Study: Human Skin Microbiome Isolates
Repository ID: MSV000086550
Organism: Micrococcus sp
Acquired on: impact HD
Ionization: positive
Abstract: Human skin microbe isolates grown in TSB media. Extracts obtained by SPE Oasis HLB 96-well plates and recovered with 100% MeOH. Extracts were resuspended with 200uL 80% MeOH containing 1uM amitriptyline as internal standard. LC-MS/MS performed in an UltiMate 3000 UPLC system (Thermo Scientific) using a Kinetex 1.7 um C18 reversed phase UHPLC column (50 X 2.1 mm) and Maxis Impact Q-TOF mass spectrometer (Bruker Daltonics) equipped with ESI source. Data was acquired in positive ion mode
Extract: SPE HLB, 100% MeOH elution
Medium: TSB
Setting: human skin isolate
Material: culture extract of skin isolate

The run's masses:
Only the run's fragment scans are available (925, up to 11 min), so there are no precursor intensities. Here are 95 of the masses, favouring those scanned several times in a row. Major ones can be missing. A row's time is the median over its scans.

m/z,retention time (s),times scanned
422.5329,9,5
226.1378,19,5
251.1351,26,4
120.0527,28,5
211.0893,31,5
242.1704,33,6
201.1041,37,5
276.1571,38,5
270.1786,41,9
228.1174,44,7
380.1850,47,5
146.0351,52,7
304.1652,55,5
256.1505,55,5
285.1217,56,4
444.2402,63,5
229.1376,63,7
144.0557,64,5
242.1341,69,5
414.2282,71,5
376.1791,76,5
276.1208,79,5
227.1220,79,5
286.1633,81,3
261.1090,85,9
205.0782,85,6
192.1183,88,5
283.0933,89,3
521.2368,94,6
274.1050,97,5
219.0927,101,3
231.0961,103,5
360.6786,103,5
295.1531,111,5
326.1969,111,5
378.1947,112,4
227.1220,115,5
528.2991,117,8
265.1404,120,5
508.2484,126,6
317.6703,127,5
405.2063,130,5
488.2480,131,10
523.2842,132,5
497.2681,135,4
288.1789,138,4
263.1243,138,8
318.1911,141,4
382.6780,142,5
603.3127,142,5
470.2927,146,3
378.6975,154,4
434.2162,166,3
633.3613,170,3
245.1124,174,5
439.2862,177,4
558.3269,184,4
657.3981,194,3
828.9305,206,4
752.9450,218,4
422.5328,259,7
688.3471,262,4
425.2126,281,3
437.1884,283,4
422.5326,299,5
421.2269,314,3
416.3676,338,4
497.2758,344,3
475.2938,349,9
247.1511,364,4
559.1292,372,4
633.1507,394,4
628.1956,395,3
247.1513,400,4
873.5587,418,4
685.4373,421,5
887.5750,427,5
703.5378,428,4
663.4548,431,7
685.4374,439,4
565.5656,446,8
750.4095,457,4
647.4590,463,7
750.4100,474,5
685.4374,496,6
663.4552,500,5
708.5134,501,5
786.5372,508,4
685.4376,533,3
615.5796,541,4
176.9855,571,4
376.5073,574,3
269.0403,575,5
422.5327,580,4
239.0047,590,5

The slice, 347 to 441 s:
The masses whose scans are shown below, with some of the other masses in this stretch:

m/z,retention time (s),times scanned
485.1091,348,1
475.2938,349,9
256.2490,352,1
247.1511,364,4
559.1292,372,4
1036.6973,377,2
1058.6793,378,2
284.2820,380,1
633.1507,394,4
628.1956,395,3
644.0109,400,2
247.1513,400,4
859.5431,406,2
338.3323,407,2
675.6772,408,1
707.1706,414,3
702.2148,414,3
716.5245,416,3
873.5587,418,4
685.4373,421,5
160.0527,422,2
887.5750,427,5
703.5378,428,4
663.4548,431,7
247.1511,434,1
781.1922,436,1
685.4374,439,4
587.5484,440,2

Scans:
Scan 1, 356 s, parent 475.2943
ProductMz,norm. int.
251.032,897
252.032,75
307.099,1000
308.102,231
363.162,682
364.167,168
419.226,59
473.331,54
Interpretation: Ion formula probably C26H35N8O+. Another ion of the same compound would help confirm this. Much of the strong signal is not assigned to this ion.

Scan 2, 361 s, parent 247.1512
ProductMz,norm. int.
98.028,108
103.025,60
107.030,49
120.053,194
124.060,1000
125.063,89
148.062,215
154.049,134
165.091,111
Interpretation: No formula scored well. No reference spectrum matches.

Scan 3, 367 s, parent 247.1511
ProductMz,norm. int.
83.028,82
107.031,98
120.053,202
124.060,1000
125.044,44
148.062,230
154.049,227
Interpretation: No formula scored well. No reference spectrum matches.

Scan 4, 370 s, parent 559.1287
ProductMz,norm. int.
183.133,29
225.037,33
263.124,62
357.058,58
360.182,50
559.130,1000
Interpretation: Ion formula probably C26H25ClN6NaO3S+. A better scan would help confirm this. (p = 0.69).
Structure candidates for C26H25ClN6O3S [M+Na]+, most likely first: N#CCCN(C1CCCC1)S(=O)(=O)c1ccc(Nc2ncc3c(n2)-c2ccc(Cl)cc2NC(=O)C3)cc1 (0.08); [C-]#[N+]CCN(C1CCCC1)S(=O)(=O)c1ccc(Nc2ncc3c(n2)-c2ccc(Cl)cc2NC(=O)C3)cc1 (0.03); none of these (0.89)

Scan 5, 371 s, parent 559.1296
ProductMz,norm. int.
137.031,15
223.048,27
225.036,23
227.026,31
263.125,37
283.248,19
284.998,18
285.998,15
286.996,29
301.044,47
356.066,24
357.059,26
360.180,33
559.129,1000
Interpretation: Ion formula probably C26H25ClN6NaO3S+. A better scan would help confirm this. (p = 0.69).
Structure candidates for C26H25ClN6O3S [M+Na]+, most likely first: N#CCCN(C1CCCC1)S(=O)(=O)c1ccc(Nc2ncc3c(n2)-c2ccc(Cl)cc2NC(=O)C3)cc1 (0.08); [C-]#[N+]CCN(C1CCCC1)S(=O)(=O)c1ccc(Nc2ncc3c(n2)-c2ccc(Cl)cc2NC(=O)C3)cc1 (0.03); none of these (0.89)

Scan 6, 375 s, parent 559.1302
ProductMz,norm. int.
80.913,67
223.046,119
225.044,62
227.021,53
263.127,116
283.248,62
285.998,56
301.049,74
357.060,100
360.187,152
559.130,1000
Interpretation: Ion formula probably C26H25ClN6NaO3S+. A better scan would help confirm this. (p = 0.69).
Structure candidates for C26H25ClN6O3S [M+Na]+, most likely first: N#CCCN(C1CCCC1)S(=O)(=O)c1ccc(Nc2ncc3c(n2)-c2ccc(Cl)cc2NC(=O)C3)cc1 (0.08); [C-]#[N+]CCN(C1CCCC1)S(=O)(=O)c1ccc(Nc2ncc3c(n2)-c2ccc(Cl)cc2NC(=O)C3)cc1 (0.03); none of these (0.89)

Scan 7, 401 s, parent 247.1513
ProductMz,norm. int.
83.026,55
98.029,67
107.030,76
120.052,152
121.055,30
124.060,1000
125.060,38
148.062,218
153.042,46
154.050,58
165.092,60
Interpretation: No formula scored well. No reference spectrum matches.

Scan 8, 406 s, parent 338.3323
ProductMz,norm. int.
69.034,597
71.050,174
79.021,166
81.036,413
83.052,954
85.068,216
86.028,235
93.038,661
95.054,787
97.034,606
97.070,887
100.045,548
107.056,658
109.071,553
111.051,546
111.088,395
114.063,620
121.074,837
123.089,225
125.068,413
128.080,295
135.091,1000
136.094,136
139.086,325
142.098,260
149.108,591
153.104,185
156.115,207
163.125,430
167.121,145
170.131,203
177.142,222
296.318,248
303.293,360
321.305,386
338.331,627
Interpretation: Losses from the precursor: NH3 to 321.305. Fragments with one fitting formula: 69.034 C4H5O+. No formula scored well. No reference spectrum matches.

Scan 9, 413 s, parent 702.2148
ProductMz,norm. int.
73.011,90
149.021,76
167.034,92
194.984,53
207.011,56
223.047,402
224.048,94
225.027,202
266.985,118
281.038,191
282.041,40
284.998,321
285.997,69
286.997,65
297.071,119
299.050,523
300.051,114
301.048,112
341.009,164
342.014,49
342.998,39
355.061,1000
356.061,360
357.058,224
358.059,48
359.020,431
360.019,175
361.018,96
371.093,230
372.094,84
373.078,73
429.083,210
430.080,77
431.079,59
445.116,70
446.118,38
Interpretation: Candidate ion formulas, none certain: C32H36N3O15+ 0.25. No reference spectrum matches.

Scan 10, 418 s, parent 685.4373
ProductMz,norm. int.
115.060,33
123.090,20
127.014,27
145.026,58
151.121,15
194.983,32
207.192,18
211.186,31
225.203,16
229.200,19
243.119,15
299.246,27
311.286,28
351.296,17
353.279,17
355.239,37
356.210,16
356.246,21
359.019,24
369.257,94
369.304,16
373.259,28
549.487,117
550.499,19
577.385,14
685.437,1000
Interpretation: Ion formula C42H63NaO4P+; adduct and structure open. Another ion of the same compound would help confirm this.

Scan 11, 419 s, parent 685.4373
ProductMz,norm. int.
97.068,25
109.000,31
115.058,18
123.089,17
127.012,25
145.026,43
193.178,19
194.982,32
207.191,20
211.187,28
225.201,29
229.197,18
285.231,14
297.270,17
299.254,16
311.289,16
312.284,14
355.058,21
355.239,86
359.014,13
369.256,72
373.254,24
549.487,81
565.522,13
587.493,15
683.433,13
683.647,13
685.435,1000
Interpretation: Ion formula C42H63NaO4P+; adduct and structure open. Another ion of the same compound would help confirm this.

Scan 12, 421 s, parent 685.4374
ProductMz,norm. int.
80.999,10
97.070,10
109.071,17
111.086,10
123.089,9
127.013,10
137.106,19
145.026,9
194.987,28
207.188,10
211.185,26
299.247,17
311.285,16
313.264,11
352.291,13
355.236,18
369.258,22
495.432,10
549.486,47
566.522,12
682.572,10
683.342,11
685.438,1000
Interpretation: Ion formula C42H63NaO4P+; adduct and structure open. Another ion of the same compound would help confirm this.

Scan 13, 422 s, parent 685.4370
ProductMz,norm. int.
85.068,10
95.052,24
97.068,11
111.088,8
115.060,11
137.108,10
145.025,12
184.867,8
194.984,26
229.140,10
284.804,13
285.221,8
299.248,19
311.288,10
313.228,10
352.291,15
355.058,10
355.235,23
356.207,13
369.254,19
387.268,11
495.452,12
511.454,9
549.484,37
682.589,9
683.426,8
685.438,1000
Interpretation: Ion formula probably C37H67O7P2+. A better scan would help confirm this.

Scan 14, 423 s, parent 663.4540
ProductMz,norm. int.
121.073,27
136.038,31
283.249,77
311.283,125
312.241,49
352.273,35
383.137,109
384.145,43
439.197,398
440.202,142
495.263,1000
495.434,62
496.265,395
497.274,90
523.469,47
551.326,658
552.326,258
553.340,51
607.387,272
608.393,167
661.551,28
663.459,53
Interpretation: Ion formula C42H64O4P+; adduct and structure open. A better scan would help confirm this.

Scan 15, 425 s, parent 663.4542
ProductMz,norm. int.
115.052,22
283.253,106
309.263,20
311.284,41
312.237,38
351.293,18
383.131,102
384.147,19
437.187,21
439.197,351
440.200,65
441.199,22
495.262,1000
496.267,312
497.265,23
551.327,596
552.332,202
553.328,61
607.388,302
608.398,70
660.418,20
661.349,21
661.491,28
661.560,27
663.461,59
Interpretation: Ion formula C42H64O4P+; adduct and structure open. A better scan would help confirm this.

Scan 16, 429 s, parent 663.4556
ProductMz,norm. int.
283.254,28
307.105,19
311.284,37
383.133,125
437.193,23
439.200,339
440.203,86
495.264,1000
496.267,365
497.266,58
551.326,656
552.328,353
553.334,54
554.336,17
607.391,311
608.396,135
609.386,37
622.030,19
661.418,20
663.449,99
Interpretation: Losses from the precursor: C4H8 to 607.391. [M+H]+ of C42H63O4P, probably Tris(2,4-di-tert-butylphenyl)phosphate, CC(C)(C)c1ccc(OP(=O)(Oc2ccc(C(C)(C)C)cc2C(C)(C)C)Oc2ccc(C(C)(C)C)cc2C(C)(C)C)c(C(C)(C)C)c1.

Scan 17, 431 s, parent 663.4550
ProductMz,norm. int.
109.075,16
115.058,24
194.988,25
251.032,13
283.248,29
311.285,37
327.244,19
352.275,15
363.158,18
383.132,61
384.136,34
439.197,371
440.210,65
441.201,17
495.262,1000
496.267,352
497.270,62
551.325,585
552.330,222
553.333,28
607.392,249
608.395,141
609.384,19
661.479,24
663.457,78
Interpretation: Losses from the precursor: C4H8 to 607.392. Ion formula C42H64O4P+; adduct and structure open. A better scan would help confirm this.

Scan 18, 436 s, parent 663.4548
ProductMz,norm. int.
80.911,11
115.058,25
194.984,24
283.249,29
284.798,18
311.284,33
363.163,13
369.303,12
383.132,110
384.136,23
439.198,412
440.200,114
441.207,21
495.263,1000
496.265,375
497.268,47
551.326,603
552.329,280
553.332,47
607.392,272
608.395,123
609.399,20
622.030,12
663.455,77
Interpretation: Losses from the precursor: C4H8 to 607.392. Ion formula C42H64O4P+; adduct and structure open. A better scan would help confirm this.

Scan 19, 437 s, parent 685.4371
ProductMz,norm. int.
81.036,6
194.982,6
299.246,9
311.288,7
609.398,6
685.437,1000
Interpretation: Ion formula probably C37H67O7P2+. A better scan would help confirm this.

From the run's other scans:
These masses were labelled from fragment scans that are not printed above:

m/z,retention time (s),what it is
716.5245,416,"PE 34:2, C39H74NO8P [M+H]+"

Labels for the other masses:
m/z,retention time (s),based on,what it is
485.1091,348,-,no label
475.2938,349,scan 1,tentatively C26H35N8O+ (the spectrum may be mixed)
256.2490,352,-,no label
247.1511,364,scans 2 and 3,no label
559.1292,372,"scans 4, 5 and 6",tentatively C26H25ClN6NaO3S+
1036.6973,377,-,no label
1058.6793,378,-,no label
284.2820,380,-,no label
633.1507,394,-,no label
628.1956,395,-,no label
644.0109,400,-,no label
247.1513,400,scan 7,no label
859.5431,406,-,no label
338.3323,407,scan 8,no label
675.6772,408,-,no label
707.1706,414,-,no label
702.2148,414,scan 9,no label
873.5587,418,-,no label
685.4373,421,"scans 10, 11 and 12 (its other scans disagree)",probably C42H63NaO4P+
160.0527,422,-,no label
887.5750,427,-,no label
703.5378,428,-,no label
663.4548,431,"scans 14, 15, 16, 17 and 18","likely Tris(2,4-di-tert-butylphenyl)phosphate, C42H63O4P [M+H]+, usually a lab contaminant"
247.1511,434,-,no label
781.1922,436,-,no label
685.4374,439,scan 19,tentatively C37H67O7P2+
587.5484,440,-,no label